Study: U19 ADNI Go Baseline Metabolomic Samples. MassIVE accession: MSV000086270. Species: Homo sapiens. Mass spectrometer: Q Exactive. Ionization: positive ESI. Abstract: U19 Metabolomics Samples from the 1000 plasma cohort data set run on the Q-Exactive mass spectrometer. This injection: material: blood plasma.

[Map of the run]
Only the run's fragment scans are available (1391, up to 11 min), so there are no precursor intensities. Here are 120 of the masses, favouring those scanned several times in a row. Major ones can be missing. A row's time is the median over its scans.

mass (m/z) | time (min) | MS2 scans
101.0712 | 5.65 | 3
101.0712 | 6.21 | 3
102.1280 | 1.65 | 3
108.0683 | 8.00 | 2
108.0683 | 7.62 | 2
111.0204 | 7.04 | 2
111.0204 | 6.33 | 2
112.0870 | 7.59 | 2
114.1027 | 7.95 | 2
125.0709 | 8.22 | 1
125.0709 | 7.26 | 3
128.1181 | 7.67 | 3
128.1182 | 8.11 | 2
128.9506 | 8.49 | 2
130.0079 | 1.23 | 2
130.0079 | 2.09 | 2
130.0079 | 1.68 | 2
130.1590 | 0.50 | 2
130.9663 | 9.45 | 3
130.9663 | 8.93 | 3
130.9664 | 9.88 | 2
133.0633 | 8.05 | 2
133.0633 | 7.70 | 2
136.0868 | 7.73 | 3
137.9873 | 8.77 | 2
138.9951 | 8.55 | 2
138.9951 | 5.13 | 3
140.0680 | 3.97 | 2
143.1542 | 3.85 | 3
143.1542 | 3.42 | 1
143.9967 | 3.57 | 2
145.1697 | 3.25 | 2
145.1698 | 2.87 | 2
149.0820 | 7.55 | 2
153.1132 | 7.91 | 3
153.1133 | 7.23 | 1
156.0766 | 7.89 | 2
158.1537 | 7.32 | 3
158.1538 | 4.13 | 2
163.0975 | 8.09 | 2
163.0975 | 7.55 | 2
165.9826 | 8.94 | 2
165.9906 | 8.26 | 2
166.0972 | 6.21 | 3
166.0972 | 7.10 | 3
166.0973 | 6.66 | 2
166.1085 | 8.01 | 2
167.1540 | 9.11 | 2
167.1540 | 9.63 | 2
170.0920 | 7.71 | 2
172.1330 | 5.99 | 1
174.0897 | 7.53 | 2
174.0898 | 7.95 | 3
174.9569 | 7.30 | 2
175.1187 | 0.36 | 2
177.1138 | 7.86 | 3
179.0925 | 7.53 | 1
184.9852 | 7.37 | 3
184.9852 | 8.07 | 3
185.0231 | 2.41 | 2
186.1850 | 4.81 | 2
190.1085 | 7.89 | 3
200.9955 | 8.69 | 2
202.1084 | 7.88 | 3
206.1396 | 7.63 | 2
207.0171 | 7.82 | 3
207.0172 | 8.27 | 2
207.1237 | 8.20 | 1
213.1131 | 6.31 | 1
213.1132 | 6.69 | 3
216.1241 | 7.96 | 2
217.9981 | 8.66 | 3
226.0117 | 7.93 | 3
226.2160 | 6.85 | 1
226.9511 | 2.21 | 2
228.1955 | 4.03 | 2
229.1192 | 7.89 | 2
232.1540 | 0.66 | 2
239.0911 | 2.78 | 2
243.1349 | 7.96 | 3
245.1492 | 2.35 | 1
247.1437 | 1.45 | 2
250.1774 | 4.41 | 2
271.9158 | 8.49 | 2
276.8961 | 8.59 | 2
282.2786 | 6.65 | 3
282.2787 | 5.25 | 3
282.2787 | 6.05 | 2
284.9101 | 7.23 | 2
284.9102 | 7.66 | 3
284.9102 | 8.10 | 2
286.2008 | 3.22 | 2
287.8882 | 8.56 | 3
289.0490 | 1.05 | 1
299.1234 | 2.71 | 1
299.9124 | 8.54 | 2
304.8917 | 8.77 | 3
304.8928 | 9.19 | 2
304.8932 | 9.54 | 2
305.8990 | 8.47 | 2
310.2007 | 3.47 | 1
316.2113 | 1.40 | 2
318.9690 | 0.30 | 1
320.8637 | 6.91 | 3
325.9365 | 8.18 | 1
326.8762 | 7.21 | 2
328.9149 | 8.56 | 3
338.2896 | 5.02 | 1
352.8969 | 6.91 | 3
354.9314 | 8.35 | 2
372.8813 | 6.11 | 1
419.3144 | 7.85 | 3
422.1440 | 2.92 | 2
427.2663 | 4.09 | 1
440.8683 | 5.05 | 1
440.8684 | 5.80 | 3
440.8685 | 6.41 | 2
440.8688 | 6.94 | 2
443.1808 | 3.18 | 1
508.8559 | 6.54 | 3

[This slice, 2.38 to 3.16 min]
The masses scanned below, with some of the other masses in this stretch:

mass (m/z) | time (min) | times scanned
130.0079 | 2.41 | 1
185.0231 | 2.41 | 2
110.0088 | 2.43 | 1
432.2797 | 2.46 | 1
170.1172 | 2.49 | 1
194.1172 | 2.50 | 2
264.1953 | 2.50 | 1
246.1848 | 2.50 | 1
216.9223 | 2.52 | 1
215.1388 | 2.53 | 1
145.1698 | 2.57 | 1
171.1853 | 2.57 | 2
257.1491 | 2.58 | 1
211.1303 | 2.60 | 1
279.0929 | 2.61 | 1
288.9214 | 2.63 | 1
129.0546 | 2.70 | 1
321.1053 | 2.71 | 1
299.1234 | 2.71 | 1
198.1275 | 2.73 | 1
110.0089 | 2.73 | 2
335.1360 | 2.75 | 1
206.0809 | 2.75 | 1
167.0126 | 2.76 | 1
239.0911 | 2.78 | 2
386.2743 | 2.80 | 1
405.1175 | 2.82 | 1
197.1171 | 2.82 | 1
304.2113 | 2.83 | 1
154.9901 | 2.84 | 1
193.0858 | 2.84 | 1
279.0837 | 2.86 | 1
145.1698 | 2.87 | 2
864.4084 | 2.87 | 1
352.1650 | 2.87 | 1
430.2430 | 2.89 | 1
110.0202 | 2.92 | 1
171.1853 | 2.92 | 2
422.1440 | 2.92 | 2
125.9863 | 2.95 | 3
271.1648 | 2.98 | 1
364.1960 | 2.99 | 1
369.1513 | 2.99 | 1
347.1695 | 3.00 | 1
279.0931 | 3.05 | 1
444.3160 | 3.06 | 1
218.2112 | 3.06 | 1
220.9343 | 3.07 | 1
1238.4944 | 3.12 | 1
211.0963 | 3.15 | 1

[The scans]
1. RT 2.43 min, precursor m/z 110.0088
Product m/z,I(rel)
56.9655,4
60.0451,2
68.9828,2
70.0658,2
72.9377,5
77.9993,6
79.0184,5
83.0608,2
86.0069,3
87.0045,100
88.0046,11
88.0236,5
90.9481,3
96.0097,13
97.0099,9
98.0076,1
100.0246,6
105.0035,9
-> Reads as magnesium adduct ion (MgC3H4NO2+).

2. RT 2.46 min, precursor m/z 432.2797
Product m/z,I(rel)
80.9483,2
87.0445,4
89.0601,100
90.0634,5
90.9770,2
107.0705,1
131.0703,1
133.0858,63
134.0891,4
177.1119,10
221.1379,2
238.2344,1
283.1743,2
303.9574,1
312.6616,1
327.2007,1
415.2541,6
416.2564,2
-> Likely Nonaethylene glycol, OCCOCCOCCOCCOCCOCCOCCOCCOCCO (C18H38O10, [M+NH4]+). Class: Organooxygen compounds.
Fragment ions: m/z 87.0445 C4H7O2+; m/z 89.0601 C4H9O2+ (piece *CCOCCO); m/z 133.0858 C6H13O3+ (piece *CCOCCOCCO); m/z 177.1119 C8H17O4+ (piece *CCOCCOCCOCCO); m/z 415.2541 C18H39O10+ (NH3 lost)
Ranked candidates for C18H38O10 [M+NH4]+: Nonaethylene glycol, OCCOCCOCCOCCOCCOCCOCCOCCOCCO 0.87; something else 0.13

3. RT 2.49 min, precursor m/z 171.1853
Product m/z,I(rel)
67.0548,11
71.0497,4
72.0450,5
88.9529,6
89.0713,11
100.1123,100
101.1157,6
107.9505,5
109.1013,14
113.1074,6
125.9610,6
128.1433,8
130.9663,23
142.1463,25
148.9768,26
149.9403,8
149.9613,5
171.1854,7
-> C10H23N2+; most likely C10H22N2 as [M+H]+. No structure assigned.
Fragment ions: m/z 67.0548 C5H7+; m/z 100.1123 C6H14N+ (C4H9N lost); m/z 113.1074 C6H13N2+ (C4H10 lost); m/z 128.1433 C8H18N+ (C2H5N lost); m/z 171.1854 C10H23N2+ (precursor)
Ranked candidates for C10H22N2 [M+H]+: N,N,N',N'-tetraethylethene-1,2-diamine, CCN(C=CN(CC)CC)CC 0.17; something else 0.83

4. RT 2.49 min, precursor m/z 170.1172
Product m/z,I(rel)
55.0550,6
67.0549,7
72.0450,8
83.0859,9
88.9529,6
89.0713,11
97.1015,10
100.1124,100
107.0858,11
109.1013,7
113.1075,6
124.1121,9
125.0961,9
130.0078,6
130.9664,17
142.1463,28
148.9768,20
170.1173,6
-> C9H16NO2+; most likely C9H15NO2 as [M+H]+. No structure assigned.
Fragment ions: m/z 55.0550 C4H7+ (C5H9NO2 lost); m/z 67.0549 C5H7+ (C4H9NO2 lost); m/z 72.0450 C3H6NO+ (C6H10O lost); m/z 83.0859 C6H11+ (C3H5NO2 lost); m/z 97.1015 C7H13+ (C2H3NO2 lost); m/z 100.1124 C6H14N+ (C3H2O2 lost); m/z 107.0858 C8H11+ (CH5NO2 lost); m/z 109.1013 C8H13+ (CH3NO2 lost); m/z 124.1121 C8H14N+ (CH2O2 lost); m/z 125.0961 C8H13O+ (CH3NO lost); m/z 170.1173 C9H16NO2+ (precursor)

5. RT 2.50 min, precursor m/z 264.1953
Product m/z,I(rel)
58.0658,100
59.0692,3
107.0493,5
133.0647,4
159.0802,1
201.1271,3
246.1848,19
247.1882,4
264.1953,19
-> Putatively Desvenlafaxine (C16H25NO2, [M+H]+): CN(C)CC(c1ccc(O)cc1)C1(O)CCCCC1. Belongs to Organooxygen compounds.
Fragment ions: m/z 58.0658 C3H8N+ dimethyliminium; m/z 107.0493 C7H7O+ (C9H19NO lost); m/z 133.0647 C9H9O+ (C7H17NO lost); m/z 201.1271 C14H17O+; m/z 246.1848 C16H24NO+ (H2O lost); m/z 264.1953 C16H26NO2+ (precursor)

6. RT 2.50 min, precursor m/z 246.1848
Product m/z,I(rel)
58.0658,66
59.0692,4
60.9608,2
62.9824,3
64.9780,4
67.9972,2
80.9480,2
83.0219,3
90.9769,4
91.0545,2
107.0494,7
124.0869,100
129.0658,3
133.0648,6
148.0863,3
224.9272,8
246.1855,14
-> Comes out with scan 5, and the two masses fit one molecule, C16H25NO2, as [M+H]+ there and [M+H-H2O]+ here. [M+H-H2O]+ of C16H25NO2; best candidate, uncertain: Desvenlafaxine, CN(C)CC(c1ccc(O)cc1)C1(O)CCCCC1.

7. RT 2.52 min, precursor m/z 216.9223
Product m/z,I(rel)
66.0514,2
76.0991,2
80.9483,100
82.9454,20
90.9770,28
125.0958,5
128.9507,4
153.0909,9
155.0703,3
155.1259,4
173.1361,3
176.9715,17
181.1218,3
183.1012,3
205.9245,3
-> Reads as salt cluster ion (C2O2ClF3Na3+).

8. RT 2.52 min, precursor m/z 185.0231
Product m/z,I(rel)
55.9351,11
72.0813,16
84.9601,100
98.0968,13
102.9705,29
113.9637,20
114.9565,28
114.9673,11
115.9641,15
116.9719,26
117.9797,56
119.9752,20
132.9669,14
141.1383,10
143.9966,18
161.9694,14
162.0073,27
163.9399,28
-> Likely inorganic or metal-containing ion.

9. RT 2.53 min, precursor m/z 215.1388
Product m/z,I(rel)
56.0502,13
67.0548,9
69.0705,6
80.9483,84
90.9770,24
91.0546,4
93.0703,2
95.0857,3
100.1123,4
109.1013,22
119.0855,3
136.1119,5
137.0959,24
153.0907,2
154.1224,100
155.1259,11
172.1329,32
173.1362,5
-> [M+H]+ of C10H18N2O3; best candidate, uncertain: Dethiobiotin, CC1NC(=O)NC1CCCCCC(=O)O.
Fragment ions: m/z 56.0502 C3H6N+ (C7H13NO3 lost); m/z 67.0548 C5H7+ (C5H12N2O3 lost); m/z 69.0705 C5H9+ (C5H10N2O3 lost); m/z 109.1013 C8H13+ (C2H6N2O3 lost); m/z 136.1119 C9H14N+ (CH5NO3 lost); m/z 137.0959 C9H13O+ (CH6N2O2 lost); m/z 154.1224 C9H16NO+ (CH3NO2 lost); m/z 172.1329 C9H18NO2+ (HNCO lost)
Ranked candidates for C10H18N2O3 [M+H]+: Dethiobiotin, CC1NC(=O)NC1CCCCCC(=O)O 0.61; 2-[1-[(carbamoylamino)methyl]cyclohexyl]acetic acid, NC(=O)NCC1(CC(=O)O)CCCCC1 0.10; something else 0.29

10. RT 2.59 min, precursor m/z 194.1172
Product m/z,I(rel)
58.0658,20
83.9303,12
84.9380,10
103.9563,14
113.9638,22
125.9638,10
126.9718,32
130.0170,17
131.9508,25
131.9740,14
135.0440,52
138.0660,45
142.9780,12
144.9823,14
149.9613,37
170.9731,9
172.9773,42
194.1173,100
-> Composition C11H16NO2+; not identified further. This scan alone may not settle the call. Some main peaks are unassigned, so the spectrum may be mixed.

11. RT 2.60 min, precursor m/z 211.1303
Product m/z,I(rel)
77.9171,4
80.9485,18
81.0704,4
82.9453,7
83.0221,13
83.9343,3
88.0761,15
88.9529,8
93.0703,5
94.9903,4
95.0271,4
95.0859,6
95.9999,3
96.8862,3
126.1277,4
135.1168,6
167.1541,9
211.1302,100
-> Composition C10H20NaO3+; not identified further. Another ion of the same compound would help confirm this.

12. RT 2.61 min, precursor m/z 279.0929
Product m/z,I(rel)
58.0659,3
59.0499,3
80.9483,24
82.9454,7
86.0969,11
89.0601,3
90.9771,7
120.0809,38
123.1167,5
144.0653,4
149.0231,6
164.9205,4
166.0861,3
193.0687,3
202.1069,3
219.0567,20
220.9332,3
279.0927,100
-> Fragments with one fitting formula: 120.0809 C8H10N+, 86.0969 C5H12N+.

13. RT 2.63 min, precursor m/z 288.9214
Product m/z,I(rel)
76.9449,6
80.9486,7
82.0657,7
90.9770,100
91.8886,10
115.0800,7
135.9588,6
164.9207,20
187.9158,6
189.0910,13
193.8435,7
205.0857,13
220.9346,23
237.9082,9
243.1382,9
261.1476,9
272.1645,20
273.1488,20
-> Likely inorganic or metal-containing ion. This scan alone may not settle the call.

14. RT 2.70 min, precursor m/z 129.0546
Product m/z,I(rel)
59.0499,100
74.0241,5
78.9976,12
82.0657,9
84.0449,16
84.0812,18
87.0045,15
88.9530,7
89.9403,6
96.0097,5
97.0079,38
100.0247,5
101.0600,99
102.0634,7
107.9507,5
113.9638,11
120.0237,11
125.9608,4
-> Losses from the precursor: CO to 101.0600. Fragments with one fitting formula: 101.0600 C5H9O2+.

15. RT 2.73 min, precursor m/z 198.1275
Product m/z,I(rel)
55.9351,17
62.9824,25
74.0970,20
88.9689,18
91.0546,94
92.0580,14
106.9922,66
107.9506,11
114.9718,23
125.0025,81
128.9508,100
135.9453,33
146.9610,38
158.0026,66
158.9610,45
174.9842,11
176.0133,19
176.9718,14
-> Best ion formula, uncertain: C14H16N+. Some main peaks are unassigned, so the spectrum may be mixed.

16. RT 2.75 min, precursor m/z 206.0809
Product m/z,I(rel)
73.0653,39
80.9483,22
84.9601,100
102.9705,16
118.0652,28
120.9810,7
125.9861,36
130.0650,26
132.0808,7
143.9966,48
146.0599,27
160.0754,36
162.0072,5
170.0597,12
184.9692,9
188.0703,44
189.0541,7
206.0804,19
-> Best ion formula, uncertain: C11H12NO3+.

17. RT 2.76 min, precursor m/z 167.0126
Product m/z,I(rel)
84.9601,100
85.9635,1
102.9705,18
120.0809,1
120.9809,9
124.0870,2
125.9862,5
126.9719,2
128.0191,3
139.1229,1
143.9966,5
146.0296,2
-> Likely inorganic or metal-containing ion.

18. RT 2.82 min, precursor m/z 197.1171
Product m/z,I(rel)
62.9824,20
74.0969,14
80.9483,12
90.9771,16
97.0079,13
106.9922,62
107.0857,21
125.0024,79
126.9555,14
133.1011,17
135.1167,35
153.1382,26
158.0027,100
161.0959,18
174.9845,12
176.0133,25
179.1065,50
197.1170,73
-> Composition C11H17O3+; not identified further. Some main peaks are unassigned, so the spectrum may be mixed.

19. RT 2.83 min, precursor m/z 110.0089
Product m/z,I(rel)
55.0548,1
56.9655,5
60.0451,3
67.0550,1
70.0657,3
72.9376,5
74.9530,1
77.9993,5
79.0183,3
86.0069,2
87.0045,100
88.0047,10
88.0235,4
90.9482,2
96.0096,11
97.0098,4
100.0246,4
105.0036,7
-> Reads as magnesium adduct ion (MgC3H4NO2+).

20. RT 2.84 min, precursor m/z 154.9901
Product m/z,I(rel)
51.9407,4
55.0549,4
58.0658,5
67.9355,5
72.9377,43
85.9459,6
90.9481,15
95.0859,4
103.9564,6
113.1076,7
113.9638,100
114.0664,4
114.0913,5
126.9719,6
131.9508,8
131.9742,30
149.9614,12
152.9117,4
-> Likely inorganic or metal-containing ion.

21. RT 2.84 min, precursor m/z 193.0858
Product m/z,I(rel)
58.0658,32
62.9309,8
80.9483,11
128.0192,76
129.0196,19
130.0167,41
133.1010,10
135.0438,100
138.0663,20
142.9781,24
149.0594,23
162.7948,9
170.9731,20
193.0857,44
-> Best ion formula, uncertain: C11H13O3+. May be an in-source fragment. Some main peaks are unassigned, so the spectrum may be mixed.

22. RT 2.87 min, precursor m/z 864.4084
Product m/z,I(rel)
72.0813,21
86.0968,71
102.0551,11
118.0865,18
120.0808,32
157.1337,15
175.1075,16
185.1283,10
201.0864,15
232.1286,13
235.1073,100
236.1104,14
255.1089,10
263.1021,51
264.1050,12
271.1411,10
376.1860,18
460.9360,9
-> C38H58N9O14+; most likely C38H57N9O14 as [M+H]+. No structure assigned.
Fragment ions: m/z 72.0813 C4H10N+; m/z 86.0968 C5H12N+; m/z 102.0551 C4H8NO2+; m/z 118.0865 C5H12NO2+; m/z 120.0808 C8H10N+; m/z 157.1337 C8H17N2O+; m/z 175.1075 C7H15N2O3+; m/z 185.1283 C9H17N2O2+; m/z 201.0864 C8H13N2O4+; m/z 232.1286 C9H18N3O4+; m/z 235.1073 C12H15N2O3+; m/z 255.1089 C10H15N4O4+; m/z 263.1021 C13H15N2O4+; m/z 376.1860 C19H26N3O5+
Ranked candidates for C38H57N9O14 [M+H]+: CC(C)CC(NC(=O)C(Cc1ccccc1)NC(=O)C(N)CC(=O)O)C(=O)NC(C)C(=O)NC(CCC(=O)O)C(=O)NCC(=O)NCC(=O)NCC(=O)NC(C(=O)O)C(C)C (in silico) 0.17; something else 0.83

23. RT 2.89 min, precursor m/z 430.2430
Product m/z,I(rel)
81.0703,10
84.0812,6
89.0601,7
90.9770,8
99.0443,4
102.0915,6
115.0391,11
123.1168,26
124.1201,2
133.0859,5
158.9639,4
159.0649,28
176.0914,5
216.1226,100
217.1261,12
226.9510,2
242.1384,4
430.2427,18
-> Likely COC(=O)CCC(=O)OCCN1C(C)(C)CC(OC(=O)CCC(=O)OC)CC1(C)C (C21H35NO8, [M+H]+). Class: Carboxylic acids and derivatives.
Fragment ions: m/z 81.0703 C6H9+; m/z 84.0812 C5H10N+ tetrahydropyridinium (piperidine type); m/z 89.0601 C4H9O2+ (piece *CCC(=O)OC); m/z 99.0443 C5H7O2+; m/z 102.0915 C5H12NO+; m/z 115.0391 C5H7O3+ (piece *C(=O)CCC(=O)OC); m/z 123.1168 C9H15+; m/z 133.0859 C6H13O3+; m/z 159.0649 C7H11O4+ (piece *CCOC(=O)CCC(=O)OC); m/z 176.0914 C7H14NO4+; m/z 216.1226 C10H18NO4+; m/z 430.2427 C21H36NO8+ (precursor)
Ranked candidates for C21H35NO8 [M+H]+: COC(=O)CCC(=O)OCCN1C(C)(C)CC(OC(=O)CCC(=O)OC)CC1(C)C 0.77; something else 0.23

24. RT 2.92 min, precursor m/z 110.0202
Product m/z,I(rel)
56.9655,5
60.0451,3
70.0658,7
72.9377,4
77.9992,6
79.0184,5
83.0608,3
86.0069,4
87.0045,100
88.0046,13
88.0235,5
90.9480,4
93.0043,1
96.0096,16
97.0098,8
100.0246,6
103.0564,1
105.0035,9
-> Likely inorganic or metal-containing ion.

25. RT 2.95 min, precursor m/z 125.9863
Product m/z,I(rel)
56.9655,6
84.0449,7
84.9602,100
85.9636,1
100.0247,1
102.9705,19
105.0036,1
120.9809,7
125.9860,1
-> Reads as calcium adduct ion (CaC3H4NO2+).

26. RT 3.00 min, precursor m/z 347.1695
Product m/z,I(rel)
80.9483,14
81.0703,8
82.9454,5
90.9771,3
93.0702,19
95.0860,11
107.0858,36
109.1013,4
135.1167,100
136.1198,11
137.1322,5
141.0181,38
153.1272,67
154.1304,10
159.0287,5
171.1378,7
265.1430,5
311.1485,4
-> C16H27O8+; most likely C16H26O8 as [M+H]+. No structure assigned.
Fragment ions: m/z 81.0703 C6H9+; m/z 93.0702 C7H9+; m/z 95.0860 C7H11+; m/z 107.0858 C8H11+; m/z 135.1167 C10H15+; m/z 137.1322 C10H17+; m/z 141.0181 C6H5O4+; m/z 153.1272 C10H17O+ (C6H10O7 lost); m/z 159.0287 C6H7O5+ (C10H20O3 lost); m/z 171.1378 C10H19O2+ (C6H8O6 lost); m/z 265.1430 C15H21O4+; m/z 311.1485 C16H23O6+ (2 H2O lost)

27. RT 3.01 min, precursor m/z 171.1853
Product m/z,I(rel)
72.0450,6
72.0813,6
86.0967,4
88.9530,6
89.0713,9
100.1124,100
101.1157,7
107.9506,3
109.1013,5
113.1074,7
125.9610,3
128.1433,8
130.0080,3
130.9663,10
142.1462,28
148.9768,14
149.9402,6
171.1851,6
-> C10H23N2+; most likely C10H22N2 as [M+H]+. No structure assigned.
Fragment ions: m/z 72.0813 C4H10N+ (C6H13N lost); m/z 86.0967 C5H12N+ (C5H11N lost); m/z 100.1124 C6H14N+ (C4H9N lost); m/z 113.1074 C6H13N2+ (C4H10 lost); m/z 128.1433 C8H18N+ (C2H5N lost); m/z 171.1851 C10H23N2+ (precursor)
Ranked candidates for C10H22N2 [M+H]+: N,N,N',N'-tetraethylethene-1,2-diamine, CCN(C=CN(CC)CC)CC 0.17; something else 0.83

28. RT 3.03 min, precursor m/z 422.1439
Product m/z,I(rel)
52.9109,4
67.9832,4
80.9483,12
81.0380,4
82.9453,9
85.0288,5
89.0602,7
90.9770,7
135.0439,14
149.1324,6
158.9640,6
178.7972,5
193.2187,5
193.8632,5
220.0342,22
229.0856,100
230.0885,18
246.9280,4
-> Best ion formula, uncertain: C20H24NO9+. Another ion of the same compound would help confirm this.
Fragment ions: m/z 85.0288 C4H5O2+; m/z 89.0602 C4H9O2+; m/z 135.0439 C8H7O2+; m/z 149.1324 C11H17+; m/z 229.0856 C14H13O3+ (C6H11NO6 lost)

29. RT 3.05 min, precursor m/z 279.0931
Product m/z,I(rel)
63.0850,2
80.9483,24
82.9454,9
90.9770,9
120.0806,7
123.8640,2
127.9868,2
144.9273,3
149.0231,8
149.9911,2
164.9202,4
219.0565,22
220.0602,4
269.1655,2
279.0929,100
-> Fragments with one fitting formula: 120.0806 C8H10N+.

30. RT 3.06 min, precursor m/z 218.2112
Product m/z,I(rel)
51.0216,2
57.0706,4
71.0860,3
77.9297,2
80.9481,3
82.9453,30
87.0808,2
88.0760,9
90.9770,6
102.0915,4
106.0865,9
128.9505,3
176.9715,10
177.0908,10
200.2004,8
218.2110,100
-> Composition C12H28NO2+; not identified further.

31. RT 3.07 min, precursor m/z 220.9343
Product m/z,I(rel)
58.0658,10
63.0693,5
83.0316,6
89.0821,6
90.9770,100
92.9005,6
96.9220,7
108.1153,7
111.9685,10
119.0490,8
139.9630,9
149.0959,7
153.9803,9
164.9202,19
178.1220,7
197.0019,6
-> Likely inorganic or metal-containing ion.

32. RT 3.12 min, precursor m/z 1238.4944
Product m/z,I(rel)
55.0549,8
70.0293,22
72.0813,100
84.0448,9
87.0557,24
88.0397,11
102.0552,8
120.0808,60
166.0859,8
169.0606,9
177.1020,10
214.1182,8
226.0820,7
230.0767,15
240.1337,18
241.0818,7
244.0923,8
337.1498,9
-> Fragments with one fitting formula: 169.0606 C7H9N2O3+, 120.0808 C8H10N+, 102.0552 C4H8NO2+, 88.0397 C3H6NO2+, 87.0557 C3H7N2O+, 84.0448 C4H6NO+.

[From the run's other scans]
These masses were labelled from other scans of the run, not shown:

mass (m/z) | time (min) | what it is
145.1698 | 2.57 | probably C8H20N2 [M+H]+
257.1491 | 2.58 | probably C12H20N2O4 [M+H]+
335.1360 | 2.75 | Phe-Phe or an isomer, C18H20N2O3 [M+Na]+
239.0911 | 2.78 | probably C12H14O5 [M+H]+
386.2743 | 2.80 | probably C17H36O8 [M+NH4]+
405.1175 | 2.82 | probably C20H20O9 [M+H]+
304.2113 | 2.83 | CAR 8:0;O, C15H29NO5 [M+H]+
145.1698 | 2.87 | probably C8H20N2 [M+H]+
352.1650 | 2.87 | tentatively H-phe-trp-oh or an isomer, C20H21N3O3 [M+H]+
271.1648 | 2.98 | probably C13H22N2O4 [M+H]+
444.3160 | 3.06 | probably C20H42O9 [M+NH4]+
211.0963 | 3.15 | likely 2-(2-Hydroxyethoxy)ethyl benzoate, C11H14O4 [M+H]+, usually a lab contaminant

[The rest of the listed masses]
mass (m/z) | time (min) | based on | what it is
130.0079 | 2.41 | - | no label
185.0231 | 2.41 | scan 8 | probably an inorganic or metal-containing ion
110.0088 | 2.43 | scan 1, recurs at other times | probably a magnesium adduct ion (perhaps background, or a peak's tail)
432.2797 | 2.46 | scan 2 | likely Nonaethylene glycol, C18H38O10 [M+NH4]+, usually a lab contaminant
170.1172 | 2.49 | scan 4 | probably C9H15NO2 [M+H]+
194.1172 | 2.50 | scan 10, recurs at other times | probably C11H16NO2+ (the spectrum may be mixed) (perhaps background, or a peak's tail)
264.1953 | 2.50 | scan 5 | putatively Desvenlafaxine, C16H25NO2 [M+H]+
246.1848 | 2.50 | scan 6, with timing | probably [M+H-H2O]+ of the molecule that gives 264.1953 (putatively Desvenlafaxine)
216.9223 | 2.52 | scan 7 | probably a salt cluster ion
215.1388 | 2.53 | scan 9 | tentatively Dethiobiotin, C10H18N2O3 [M+H]+
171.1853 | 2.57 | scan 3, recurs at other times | probably C10H22N2 [M+H]+ (perhaps background, or a peak's tail)
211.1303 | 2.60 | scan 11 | probably C10H20NaO3+
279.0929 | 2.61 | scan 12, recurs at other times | no label (perhaps background, or a peak's tail)
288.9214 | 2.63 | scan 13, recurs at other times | probably an inorganic or metal-containing ion (perhaps background, or a peak's tail)
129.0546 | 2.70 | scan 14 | no label
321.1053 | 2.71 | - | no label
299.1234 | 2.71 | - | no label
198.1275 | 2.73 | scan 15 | tentatively C14H16N+ (the spectrum may be mixed)
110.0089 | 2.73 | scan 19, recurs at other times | probably a magnesium adduct ion (perhaps background, or a peak's tail)
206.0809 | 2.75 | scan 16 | tentatively C11H12NO3+
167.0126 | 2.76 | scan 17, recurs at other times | probably an inorganic or metal-containing ion (perhaps background, or a peak's tail)
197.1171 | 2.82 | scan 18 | probably C11H17O3+ (the spectrum may be mixed)
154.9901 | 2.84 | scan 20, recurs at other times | probably an inorganic or metal-containing ion (perhaps background, or a peak's tail)
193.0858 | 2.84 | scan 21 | tentatively C11H13O3+ (the spectrum may be mixed)
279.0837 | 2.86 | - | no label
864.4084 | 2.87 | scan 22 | probably C38H57N9O14 [M+H]+
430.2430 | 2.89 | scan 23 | likely COC(=O)CCC(=O)OCCN1C(C)(C)CC(OC(=O)CCC(=O)OC)CC1(C)C, C21H35NO8 [M+H]+, usually a lab contaminant
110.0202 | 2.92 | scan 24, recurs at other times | probably an inorganic or metal-containing ion (perhaps background, or a peak's tail)
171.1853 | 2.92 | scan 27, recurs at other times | probably C10H22N2 [M+H]+ (perhaps background, or a peak's tail)
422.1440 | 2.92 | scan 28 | tentatively C20H24NO9+
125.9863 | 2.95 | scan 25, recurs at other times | probably a calcium adduct ion (perhaps background, or a peak's tail)
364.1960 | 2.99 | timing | probably [M+NH4]+ of the molecule that gives 347.1695 (C16H26O8)
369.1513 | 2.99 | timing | probably [M+Na]+ of the molecule that gives 347.1695 (C16H26O8)
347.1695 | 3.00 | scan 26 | probably C16H26O8 [M+H]+
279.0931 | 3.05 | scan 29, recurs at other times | no label (perhaps background, or a peak's tail)
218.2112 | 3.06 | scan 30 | probably C12H28NO2+
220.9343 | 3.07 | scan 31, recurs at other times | probably an inorganic or metal-containing ion (perhaps background, or a peak's tail)
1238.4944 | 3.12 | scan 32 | no label

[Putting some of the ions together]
- At 2.50 min, 2 masses probably come from one molecule, putatively Desvenlafaxine (C16H25NO2): 264.1953 [M+H]+ and 246.1848 [M+H-H2O]+.
- At 3.00 min, 3 masses probably come from one molecule, C16H26O8: 347.1695 [M+H]+, 369.1513 [M+Na]+ and 364.1960 [M+NH4]+.